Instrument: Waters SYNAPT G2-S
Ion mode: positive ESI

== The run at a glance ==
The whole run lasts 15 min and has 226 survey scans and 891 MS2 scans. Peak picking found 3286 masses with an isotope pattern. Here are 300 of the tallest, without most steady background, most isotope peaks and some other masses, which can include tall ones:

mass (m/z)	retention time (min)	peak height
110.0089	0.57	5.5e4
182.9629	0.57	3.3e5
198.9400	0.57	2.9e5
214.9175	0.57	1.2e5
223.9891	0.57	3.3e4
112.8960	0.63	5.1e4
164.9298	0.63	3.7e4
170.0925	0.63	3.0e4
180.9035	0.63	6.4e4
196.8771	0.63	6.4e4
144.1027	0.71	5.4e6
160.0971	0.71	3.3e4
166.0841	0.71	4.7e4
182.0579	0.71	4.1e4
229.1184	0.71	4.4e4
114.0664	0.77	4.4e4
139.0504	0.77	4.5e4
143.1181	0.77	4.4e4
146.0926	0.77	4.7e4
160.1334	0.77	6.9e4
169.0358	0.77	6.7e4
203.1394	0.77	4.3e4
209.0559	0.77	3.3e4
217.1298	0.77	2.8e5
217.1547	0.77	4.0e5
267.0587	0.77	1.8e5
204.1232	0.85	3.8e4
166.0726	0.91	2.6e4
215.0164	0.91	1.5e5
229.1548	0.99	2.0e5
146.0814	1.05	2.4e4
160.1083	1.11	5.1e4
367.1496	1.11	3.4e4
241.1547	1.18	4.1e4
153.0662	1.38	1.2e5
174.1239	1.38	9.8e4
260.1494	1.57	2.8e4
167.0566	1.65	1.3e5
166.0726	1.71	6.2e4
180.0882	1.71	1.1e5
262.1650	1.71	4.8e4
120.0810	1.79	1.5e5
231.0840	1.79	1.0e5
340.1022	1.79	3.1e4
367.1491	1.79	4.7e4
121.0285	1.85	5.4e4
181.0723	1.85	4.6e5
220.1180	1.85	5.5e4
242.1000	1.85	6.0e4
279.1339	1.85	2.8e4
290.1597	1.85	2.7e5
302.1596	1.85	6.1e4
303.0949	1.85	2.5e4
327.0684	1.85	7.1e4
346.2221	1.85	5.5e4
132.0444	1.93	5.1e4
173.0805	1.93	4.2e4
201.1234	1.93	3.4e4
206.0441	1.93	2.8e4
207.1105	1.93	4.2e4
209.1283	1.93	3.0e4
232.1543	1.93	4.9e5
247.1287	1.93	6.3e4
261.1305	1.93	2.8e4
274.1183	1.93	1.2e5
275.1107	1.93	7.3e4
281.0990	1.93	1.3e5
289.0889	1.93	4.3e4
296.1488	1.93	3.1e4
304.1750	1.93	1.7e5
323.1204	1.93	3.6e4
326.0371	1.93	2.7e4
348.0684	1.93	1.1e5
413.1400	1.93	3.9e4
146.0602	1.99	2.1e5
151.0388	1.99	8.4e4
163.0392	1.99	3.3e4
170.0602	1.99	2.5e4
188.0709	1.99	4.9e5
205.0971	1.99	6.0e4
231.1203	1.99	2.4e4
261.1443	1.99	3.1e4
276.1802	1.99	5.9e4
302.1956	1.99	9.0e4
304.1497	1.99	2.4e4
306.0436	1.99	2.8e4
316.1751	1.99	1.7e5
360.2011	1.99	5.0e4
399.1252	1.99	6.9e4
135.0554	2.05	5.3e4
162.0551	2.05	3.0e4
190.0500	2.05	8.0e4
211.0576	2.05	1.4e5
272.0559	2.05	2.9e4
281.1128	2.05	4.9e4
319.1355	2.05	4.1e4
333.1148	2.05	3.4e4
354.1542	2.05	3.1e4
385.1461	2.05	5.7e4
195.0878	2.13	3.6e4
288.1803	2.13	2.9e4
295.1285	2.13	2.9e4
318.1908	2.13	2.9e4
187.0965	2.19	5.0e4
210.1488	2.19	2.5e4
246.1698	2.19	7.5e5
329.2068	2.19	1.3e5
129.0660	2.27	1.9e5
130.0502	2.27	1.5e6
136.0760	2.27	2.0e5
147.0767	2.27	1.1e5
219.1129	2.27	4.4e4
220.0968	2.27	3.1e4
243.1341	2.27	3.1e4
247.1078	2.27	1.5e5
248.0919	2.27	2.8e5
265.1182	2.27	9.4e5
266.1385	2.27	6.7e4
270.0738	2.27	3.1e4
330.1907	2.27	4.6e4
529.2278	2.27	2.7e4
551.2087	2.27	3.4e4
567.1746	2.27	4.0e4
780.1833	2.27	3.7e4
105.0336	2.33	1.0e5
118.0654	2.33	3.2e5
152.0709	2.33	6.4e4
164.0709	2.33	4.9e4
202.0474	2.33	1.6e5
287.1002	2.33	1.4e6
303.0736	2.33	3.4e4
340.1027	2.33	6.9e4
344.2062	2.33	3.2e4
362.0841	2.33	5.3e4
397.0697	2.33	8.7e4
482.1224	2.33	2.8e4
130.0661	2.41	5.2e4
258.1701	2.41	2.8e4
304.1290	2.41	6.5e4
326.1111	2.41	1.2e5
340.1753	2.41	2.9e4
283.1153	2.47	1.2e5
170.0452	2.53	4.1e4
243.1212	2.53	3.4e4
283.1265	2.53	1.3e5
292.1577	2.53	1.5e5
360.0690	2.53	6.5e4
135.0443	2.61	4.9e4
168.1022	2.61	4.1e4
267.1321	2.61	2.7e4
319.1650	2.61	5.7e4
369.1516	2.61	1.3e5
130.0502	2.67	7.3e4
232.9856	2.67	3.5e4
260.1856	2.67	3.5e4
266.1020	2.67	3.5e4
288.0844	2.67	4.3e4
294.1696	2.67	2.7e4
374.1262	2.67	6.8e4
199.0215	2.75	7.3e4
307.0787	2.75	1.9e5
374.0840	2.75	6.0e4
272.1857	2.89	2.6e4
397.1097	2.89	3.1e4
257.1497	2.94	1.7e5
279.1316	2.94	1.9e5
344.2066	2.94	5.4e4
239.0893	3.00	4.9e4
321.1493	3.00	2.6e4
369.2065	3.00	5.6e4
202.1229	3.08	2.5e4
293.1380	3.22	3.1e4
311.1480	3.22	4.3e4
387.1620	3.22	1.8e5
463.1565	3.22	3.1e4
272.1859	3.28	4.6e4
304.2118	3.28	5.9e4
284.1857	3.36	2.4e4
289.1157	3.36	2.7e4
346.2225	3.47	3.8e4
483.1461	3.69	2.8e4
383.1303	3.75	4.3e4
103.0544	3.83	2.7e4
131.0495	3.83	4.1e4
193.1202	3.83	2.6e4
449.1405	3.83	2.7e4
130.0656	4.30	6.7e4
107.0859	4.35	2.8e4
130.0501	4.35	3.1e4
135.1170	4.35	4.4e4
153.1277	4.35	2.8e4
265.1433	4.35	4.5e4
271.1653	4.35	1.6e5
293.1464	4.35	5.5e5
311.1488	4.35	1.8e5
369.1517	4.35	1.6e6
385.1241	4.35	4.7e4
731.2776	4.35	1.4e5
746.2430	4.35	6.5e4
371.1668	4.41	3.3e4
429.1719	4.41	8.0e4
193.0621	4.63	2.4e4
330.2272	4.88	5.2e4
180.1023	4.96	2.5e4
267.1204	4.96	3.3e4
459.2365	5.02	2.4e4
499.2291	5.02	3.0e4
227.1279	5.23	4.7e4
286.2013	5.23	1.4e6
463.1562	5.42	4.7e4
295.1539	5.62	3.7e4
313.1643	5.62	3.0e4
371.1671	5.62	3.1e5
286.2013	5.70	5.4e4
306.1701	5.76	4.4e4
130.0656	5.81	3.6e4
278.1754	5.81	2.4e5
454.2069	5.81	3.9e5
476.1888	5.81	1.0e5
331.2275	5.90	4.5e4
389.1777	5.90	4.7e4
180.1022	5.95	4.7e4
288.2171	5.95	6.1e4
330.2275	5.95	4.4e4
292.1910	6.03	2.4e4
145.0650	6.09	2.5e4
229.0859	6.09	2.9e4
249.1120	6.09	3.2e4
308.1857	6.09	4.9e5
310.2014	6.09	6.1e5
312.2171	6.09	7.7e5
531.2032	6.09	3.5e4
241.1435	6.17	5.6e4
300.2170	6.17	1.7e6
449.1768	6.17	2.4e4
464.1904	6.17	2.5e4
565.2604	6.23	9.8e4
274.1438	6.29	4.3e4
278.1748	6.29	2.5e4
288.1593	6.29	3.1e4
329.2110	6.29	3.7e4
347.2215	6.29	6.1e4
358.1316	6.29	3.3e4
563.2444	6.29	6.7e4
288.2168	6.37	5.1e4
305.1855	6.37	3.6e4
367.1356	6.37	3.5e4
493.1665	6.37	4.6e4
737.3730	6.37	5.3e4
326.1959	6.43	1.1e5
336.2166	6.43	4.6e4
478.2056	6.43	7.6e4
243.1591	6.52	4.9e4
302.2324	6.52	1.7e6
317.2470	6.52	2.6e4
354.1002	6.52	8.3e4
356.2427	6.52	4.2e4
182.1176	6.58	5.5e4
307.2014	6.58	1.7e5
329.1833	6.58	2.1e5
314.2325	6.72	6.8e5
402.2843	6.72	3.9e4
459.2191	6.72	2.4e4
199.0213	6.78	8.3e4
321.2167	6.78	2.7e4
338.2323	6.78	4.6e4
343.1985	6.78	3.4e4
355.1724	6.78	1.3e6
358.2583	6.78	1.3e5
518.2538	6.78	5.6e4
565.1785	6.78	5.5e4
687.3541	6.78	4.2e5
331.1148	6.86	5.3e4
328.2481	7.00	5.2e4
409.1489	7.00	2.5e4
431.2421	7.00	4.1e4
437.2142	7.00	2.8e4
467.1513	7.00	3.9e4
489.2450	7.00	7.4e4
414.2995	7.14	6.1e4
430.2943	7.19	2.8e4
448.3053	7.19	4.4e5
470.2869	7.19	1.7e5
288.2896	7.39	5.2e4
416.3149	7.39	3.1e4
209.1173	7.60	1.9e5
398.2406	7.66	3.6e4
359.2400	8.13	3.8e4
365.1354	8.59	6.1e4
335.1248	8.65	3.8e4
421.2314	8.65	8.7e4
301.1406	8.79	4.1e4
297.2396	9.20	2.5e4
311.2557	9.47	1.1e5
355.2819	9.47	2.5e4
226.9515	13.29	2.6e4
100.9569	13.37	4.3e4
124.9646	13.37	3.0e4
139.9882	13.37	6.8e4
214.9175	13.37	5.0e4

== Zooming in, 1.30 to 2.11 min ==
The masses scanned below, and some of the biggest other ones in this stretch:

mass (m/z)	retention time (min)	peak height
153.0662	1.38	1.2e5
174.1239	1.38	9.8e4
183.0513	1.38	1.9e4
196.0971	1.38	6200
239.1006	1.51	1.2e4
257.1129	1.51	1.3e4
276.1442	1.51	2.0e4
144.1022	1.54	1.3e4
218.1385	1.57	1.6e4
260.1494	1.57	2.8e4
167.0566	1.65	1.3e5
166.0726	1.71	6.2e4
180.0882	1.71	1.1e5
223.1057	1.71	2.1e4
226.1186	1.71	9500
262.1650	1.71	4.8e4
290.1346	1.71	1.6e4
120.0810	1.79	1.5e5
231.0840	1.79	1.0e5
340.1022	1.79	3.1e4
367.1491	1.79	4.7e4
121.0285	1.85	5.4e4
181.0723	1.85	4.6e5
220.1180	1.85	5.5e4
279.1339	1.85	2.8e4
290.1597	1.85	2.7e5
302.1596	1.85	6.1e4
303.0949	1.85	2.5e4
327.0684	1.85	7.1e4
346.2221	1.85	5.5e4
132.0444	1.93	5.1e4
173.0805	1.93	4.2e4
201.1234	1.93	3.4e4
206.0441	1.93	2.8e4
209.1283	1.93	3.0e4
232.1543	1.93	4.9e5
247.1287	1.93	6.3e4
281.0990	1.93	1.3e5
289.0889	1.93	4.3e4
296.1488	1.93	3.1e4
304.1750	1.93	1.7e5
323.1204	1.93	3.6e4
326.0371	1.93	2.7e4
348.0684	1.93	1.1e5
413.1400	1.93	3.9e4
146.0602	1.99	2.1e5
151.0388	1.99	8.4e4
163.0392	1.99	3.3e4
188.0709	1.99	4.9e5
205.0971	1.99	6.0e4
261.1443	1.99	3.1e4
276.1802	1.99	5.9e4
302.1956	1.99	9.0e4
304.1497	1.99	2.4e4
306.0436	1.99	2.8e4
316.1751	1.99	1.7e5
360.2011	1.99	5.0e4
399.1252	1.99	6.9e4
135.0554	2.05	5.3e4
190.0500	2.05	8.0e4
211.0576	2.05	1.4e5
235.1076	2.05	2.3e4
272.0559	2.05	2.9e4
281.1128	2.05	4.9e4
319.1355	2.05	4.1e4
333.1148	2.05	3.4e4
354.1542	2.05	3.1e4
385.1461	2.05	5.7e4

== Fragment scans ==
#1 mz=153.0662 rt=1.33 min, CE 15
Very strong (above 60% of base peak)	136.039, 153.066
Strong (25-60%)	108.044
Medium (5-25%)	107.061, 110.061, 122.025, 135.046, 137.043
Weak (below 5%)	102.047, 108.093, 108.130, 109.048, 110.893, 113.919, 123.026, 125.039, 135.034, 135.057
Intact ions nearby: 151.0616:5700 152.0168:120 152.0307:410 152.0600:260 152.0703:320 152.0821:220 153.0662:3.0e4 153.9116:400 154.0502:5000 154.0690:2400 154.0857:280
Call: Likely N1-Methyl-2-pyridone-5-carboxamide, Cn1cc(C(N)=O)ccc1=O (C7H8N2O2, [M+H]+). Class: Pyridines and derivatives.
Ranked candidates for C7H8N2O2 [M+H]+: N1-Methyl-2-pyridone-5-carboxamide, Cn1cc(C(N)=O)ccc1=O (82%); something else (18%)
Assigned peaks: 153.066: C7H9N2O2+ (precursor); 136.039: C7H6NO2+; 135.057: C7H7N2O+; 122.025: C6H4NO2+; 110.061: C6H8NO+; 108.044: C6H6NO+; 107.061: C6H7N2+

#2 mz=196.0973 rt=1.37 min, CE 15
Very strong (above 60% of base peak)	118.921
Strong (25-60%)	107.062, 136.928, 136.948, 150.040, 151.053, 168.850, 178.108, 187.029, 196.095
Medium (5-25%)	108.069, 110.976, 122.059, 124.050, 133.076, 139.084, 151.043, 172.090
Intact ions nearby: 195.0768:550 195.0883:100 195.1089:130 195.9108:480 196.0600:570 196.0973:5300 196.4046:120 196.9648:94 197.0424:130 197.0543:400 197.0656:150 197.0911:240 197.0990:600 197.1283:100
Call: Ion formula probably C10H14NO3+. A better scan would help confirm this. Much of the strong signal is not assigned to this ion.

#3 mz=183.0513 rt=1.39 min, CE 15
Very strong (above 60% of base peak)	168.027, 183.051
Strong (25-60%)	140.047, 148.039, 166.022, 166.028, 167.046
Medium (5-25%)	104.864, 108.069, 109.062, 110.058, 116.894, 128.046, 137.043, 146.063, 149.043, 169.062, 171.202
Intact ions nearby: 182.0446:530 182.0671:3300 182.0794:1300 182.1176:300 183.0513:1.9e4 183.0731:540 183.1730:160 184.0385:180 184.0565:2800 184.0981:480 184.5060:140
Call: Tentatively 7-Methyluric acid, Cn1c(=O)[nH]c2[nH]c(=O)[nH]c(=O)c21 (C6H6N4O3, [M+H]+).

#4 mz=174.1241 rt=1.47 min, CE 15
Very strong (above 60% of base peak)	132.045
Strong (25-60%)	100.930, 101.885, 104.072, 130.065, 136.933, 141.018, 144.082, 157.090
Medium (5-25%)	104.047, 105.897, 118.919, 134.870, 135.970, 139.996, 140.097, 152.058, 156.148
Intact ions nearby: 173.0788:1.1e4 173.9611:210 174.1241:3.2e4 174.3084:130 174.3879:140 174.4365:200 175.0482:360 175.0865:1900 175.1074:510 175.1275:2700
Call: Low-mass fragments fit 104.072 C4H10NO2+.

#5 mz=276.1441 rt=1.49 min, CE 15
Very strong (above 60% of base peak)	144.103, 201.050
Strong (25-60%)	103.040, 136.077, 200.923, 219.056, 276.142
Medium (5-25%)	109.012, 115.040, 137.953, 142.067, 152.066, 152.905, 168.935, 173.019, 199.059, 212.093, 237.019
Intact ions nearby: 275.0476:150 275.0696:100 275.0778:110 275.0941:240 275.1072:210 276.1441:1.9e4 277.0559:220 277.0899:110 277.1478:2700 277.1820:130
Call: Mass differences fit C5H8O4 to 144.103. Low-mass fragments fit 144.103 C7H14NO2+.

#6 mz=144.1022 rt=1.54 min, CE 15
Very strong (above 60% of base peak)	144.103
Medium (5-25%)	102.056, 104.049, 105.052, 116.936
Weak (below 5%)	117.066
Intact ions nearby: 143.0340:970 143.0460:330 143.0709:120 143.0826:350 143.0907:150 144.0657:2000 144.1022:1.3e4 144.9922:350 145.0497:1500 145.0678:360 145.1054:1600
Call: Ion formula probably C7H14NO2+.

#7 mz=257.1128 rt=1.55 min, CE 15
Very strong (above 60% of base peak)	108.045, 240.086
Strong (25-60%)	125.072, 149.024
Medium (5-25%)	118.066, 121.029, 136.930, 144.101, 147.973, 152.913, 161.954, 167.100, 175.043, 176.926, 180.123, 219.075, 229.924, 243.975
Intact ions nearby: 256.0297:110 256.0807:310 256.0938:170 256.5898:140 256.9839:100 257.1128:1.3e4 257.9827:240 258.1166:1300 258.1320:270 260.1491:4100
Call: Tentatively 1-(beta-Ribofuranosyl)-1,4-dihydronicotinamide, NC(=O)C1=CN(C2OC(CO)C(O)C2O)C=CC1 (C11H16N2O5, [M+H]+).
Ranked candidates for C11H16N2O5 [M+H]+: 1-(beta-Ribofuranosyl)-1,4-dihydronicotinamide, NC(=O)C1=CN(C2OC(CO)C(O)C2O)C=CC1 (69%); something else (31%)
Assigned peaks: 240.086: C11H14NO5+; 149.024: C8H5O3+; 144.101: C7H14NO2+; 125.072: C6H9N2O+; 121.029: C7H5O2+; 118.066: C8H8N+; 108.045: C6H6NO+

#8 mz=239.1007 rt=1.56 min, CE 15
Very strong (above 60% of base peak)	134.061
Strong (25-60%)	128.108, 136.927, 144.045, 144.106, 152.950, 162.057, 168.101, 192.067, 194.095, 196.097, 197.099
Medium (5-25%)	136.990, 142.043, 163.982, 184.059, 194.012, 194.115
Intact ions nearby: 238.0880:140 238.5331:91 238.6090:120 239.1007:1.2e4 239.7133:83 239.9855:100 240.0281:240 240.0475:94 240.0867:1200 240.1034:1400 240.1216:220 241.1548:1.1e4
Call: Ion formula probably C11H15N2O4+. This ion alone may not settle the call. Much of the strong signal is not assigned to this ion.

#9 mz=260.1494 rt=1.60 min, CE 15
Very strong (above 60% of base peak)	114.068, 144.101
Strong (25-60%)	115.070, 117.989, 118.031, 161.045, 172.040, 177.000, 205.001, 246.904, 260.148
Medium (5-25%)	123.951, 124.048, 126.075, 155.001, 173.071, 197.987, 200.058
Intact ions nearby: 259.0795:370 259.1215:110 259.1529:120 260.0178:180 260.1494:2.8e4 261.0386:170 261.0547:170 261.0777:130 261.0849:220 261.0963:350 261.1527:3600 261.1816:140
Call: Formula candidates: C12H22NO5+, score 0.11.

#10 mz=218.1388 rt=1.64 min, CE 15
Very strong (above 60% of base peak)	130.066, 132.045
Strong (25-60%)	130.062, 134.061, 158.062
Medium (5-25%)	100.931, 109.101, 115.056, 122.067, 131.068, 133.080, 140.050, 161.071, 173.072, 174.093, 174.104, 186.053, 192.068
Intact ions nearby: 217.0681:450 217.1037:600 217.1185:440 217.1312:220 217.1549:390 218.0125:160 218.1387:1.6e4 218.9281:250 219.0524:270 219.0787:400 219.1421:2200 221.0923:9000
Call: No confident match or formula.

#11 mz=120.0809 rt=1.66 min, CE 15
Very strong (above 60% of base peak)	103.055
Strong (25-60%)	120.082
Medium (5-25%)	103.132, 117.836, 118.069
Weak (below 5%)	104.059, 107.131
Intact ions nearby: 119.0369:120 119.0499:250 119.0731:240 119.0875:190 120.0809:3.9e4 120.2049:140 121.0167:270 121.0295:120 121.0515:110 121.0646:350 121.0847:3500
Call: The ion is C8H10N+. A better scan would help confirm this.
Assigned peaks: 103.055: C8H7+

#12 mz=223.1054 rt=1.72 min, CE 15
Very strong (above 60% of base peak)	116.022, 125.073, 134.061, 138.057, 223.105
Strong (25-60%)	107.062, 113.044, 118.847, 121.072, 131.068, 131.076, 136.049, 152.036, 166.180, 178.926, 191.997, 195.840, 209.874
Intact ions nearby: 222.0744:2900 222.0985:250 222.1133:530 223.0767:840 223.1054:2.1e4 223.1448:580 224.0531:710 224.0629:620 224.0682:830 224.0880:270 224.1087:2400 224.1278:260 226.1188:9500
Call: Unknown.

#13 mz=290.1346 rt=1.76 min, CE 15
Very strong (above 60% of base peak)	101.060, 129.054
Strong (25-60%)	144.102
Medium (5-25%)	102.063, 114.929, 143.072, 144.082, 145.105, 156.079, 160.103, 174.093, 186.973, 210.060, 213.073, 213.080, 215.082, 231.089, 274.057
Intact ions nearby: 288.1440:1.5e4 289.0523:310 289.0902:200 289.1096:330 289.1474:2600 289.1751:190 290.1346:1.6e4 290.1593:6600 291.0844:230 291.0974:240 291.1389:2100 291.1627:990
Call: Low-mass fragments fit 144.082 C10H10N+. Formula candidates: C11H20N3O6+, score 0.36.

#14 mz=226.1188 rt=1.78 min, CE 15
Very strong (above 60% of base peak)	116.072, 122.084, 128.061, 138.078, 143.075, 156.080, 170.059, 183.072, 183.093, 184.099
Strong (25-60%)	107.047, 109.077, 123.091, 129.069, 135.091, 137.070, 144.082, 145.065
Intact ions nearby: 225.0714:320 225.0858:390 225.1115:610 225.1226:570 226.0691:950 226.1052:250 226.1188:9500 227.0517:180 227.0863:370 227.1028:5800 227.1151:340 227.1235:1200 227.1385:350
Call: Low-mass fragments fit 116.072 C5H10NO2+, 109.077 C6H9N2+.

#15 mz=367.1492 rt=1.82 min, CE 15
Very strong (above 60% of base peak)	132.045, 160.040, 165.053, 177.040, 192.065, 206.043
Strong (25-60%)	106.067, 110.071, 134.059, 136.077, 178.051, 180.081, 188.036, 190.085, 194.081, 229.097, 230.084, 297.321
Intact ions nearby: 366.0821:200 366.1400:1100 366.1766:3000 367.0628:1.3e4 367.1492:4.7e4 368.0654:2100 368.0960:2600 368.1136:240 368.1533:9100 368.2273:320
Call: Likely formula C17H22N2O7 ([M+H]+, ion C17H23N2O7+). A better scan would help confirm this.
Ranked candidates for C17H22N2O7 [M+H]+: Tryptophan 2-C-mannoside, NC(Cc1c(C2OC(CO)C(O)C(O)C2O)[nH]c2ccccc12)C(=O)O (9%); 1-beta-D-Glucopyranosyl-L-tryptophan, NC(Cc1cn(C2OC(CO)C(O)C(O)C2O)c2ccccc12)C(=O)O (5%); something else (86%)
Assigned peaks: 229.097: C13H13N2O2+; 194.081: C10H12NO3+; 192.065: C10H10NO3+; 190.085: C11H12NO2+; 188.036: C10H6NO3+; 180.081: C13H10N+; 178.051: C9H8NO3+; 177.040: C6H9O6+; 160.040: C9H6NO2+; 136.077: C8H10NO+; 134.059: C8H8NO+; 132.045: C8H6NO+

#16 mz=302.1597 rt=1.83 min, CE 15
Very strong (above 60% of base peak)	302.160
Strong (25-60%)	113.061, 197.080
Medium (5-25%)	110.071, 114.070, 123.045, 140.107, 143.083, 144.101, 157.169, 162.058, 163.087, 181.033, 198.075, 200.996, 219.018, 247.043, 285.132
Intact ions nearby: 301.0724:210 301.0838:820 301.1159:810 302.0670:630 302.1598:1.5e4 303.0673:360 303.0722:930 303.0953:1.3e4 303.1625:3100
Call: Ion formula probably C14H24NO6+. A better scan would help confirm this.
Assigned peaks: 302.160: C14H24NO6+ (precursor); 285.132: C14H21O6+; 198.075: C9H12NO4+; 197.080: C10H13O4+; 144.101: C7H14NO2+; 140.107: C8H14NO+; 123.045: C7H7O2+; 113.061: C6H9O2+

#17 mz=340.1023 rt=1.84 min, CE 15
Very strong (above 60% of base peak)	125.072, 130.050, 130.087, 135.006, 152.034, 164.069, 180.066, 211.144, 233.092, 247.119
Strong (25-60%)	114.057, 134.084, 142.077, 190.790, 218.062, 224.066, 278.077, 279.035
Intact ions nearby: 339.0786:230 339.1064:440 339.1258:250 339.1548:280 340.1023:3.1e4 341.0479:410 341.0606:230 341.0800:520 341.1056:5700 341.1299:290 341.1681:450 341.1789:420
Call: Ion formula probably C15H18NO8+. A better scan would help confirm this. Much of the strong signal is not assigned to this ion.

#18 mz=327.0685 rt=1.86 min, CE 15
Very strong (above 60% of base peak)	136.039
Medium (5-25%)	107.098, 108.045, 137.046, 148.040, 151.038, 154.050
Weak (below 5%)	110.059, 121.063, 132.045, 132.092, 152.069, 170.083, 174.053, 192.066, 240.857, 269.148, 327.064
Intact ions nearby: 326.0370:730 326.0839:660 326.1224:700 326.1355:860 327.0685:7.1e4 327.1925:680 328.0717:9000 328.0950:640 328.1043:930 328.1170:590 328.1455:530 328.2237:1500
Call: Ion formula probably C12H16NaO9+. The call may need more than this one scan. Much of the strong signal is not assigned to this ion.

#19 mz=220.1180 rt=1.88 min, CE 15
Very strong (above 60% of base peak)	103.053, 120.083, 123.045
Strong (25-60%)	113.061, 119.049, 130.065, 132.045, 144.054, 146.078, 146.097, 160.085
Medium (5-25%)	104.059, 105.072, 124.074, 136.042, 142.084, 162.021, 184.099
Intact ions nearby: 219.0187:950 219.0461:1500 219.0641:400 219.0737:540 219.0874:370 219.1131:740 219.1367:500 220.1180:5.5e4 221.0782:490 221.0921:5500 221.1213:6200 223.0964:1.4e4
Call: The ion is C9H18NO5+. A better scan would help confirm this.

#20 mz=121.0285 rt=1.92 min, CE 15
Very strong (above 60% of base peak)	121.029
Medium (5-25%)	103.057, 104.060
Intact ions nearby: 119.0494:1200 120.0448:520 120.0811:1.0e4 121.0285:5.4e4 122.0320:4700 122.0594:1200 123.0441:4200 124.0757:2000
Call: Ion formula probably C7H5O2+. Possibly formed in the source.

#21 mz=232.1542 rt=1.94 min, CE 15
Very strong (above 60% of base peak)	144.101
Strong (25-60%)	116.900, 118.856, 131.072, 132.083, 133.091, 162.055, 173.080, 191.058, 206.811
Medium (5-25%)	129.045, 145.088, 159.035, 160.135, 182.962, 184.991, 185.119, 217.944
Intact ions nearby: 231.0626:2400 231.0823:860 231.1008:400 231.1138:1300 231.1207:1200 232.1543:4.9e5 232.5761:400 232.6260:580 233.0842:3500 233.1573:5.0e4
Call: Mass differences fit C3H9N to 173.080.

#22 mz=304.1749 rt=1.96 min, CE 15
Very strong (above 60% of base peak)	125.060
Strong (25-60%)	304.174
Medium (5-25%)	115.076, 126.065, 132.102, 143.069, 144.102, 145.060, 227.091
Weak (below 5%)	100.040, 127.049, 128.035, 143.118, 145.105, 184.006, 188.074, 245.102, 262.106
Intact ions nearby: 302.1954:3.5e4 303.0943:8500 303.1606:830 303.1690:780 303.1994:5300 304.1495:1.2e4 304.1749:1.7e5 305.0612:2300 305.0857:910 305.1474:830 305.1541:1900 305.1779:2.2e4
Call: Probably CAR 7:1;O2, C14H25NO6, as [M+H]+.
Assigned peaks: 304.174: C14H26NO6+ (precursor); 227.091: C11H15O5+; 144.102: C7H14NO2+; 143.069: C7H11O3+; 132.102: C6H14NO2+; 125.060: C7H9O2+; 115.076: C6H11O2+

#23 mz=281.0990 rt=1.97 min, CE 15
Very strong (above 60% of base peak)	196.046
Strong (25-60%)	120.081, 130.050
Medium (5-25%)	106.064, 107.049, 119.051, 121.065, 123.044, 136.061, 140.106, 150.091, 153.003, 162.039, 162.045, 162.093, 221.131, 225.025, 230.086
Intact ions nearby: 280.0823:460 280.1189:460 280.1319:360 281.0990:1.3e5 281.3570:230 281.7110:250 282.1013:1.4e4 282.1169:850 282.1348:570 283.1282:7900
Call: Likely formula C10H12N6O4 ([M+H]+, ion C10H13N6O4+). A better scan would help confirm this.
Ranked candidates for C10H12N6O4 [M+H]+: 3-hydroxy-2-(7H-purin-6-ylcarbamoylamino)butanoic acid, CC(O)C(NC(=O)Nc1ncnc2nc[nH]c12)C(=O)O (15%); something else (85%)
Assigned peaks: 196.046: C6H6N5O3+; 130.050: C5H8NO3+; 106.064: C7H8N+

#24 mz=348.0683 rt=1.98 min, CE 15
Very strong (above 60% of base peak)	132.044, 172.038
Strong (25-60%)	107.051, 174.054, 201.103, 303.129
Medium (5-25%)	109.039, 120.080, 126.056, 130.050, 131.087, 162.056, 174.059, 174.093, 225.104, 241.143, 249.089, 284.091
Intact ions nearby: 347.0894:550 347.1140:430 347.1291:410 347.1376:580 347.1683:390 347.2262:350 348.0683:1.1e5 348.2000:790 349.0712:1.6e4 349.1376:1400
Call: Likely formula C14H15NO8 ([M+Na]+, ion C14H15NNaO8+). Class: Organooxygen compounds. A better scan would help confirm this.
Assigned peaks: 162.056: C9H8NO2+; 132.044: C8H6NO+; 130.050: C5H8NO3+; 126.056: C6H8NO2+; 120.080: C8H10N+; 107.051: C7H7O+

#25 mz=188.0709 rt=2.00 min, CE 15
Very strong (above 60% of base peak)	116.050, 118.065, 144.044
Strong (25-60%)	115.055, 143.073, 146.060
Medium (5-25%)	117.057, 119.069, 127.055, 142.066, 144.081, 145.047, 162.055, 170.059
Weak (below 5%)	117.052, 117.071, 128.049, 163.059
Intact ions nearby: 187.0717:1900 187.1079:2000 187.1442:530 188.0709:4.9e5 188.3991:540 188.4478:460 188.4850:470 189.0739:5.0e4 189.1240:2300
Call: The ion is C11H10NO2+. Class: Indoles and derivatives.
Assigned peaks: 170.059: C11H8NO+; 162.055: C9H8NO2+; 146.060: C9H8NO+; 144.081: C10H10N+; 144.044: C9H6NO+; 142.066: C10H8N+; 128.049: C9H6N+; 127.055: C10H7+; 118.065: C8H8N+; 117.071: C9H9+; 116.050: C8H6N+; 115.055: C9H7+

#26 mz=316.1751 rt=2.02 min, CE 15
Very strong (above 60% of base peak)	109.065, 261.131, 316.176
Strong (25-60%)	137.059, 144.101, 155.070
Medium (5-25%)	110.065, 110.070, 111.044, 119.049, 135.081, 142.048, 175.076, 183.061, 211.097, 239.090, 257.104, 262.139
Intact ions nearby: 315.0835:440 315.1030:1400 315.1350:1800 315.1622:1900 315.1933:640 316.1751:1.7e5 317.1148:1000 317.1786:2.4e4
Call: The ion is C15H26NO6+. Class: Fatty Acyls.
Assigned peaks: 316.176: C15H26NO6+ (precursor); 257.104: C12H17O6+; 239.090: C12H15O5+; 211.097: C11H15O4+; 155.070: C8H11O3+; 137.059: C8H9O2+; 135.081: C9H11O+; 119.049: C8H7O+; 111.044: C6H7O2+; 109.065: C7H9O+

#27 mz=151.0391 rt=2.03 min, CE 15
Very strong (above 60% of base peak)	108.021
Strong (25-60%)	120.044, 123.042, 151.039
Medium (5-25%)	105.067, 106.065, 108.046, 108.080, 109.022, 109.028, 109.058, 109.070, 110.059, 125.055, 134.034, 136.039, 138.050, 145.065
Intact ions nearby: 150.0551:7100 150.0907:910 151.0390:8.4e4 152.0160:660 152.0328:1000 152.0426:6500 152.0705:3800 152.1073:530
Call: The ion is C8H7O3+. A better scan would help confirm this.

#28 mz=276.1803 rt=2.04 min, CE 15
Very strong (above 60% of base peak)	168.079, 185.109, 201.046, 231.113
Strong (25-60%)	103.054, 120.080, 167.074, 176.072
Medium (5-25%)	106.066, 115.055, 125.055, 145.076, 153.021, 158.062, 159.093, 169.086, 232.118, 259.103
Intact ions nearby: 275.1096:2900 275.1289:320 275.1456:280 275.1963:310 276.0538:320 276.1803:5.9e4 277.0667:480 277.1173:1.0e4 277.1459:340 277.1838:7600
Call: Ion formula probably C13H26NO5+. The call may need more than this one scan. Much of the strong signal is not assigned to this ion.

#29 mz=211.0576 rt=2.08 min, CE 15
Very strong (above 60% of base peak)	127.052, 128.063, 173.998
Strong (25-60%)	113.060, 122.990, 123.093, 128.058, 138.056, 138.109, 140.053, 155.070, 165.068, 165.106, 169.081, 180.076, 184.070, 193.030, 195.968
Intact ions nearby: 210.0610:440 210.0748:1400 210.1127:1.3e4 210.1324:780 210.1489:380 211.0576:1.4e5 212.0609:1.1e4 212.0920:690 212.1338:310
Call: Unassigned.

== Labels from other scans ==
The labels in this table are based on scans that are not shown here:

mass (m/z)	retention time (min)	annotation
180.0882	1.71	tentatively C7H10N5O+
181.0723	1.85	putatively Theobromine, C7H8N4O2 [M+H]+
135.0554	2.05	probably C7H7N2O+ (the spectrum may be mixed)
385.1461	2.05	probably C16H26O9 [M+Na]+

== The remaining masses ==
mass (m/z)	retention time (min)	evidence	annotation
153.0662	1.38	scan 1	likely N1-Methyl-2-pyridone-5-carboxamide, C7H8N2O2 [M+H]+
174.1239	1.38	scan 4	unknown
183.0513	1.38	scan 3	tentatively 7-Methyluric acid, C6H6N4O3 [M+H]+
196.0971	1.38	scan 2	tentatively C10H14NO3+ (the spectrum may be mixed)
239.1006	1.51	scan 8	tentatively C11H15N2O4+ (the spectrum may be mixed)
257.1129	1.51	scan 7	tentatively 1-(beta-Ribofuranosyl)-1,4-dihydronicotinamide, C11H16N2O5 [M+H]+
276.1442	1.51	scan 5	unknown
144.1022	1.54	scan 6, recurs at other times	tentatively C7H14NO2+ (perhaps background, or a peak's tail)
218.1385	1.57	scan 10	unknown
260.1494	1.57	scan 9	unknown
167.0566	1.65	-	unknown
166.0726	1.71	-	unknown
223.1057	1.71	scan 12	unknown
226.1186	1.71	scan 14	unknown
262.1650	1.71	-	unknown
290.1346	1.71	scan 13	unknown
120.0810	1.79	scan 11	probably C8H10N+
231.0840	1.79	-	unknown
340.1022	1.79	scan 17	tentatively C15H18NO8+ (the spectrum may be mixed)
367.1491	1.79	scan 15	probably C17H22N2O7 [M+H]+
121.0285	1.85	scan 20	tentatively C7H5O2+
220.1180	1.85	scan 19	probably C9H18NO5+
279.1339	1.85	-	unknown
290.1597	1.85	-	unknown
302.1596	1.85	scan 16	tentatively C14H24NO6+
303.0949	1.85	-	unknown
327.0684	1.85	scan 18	tentatively C12H16NaO9+ (the spectrum may be mixed)
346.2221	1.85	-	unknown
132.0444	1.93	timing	probably an in-source fragment of the molecule that gives 348.0684 (C14H15NO8)
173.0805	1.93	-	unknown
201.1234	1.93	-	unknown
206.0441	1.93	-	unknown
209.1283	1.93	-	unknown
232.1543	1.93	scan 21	unknown
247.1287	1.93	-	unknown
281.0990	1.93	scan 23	probably C10H12N6O4 [M+H]+
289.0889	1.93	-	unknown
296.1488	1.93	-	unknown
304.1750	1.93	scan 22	likely CAR 7:1;O2, C14H25NO6 [M+H]+
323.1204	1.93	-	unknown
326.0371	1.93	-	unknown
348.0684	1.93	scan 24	probably C14H15NO8 [M+Na]+
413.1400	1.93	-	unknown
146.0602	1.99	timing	probably an in-source fragment of the molecule that gives 188.0709 (C11H10NO2+)
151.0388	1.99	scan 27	probably C8H7O3+
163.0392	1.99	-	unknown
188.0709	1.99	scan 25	C11H10NO2+
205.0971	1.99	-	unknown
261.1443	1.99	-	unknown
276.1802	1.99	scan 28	tentatively C13H26NO5+ (the spectrum may be mixed)
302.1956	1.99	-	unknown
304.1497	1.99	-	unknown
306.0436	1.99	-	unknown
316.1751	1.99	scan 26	C15H26NO6+
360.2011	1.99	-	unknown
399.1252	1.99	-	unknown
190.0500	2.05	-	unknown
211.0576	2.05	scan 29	unknown
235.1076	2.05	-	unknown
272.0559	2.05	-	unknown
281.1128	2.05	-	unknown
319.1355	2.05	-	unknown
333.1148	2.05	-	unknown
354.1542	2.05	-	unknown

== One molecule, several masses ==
- At 1.93 min, 2 masses probably come from one molecule, C14H15NO8: 348.0684 [M+Na]+ and 132.0444 fragment.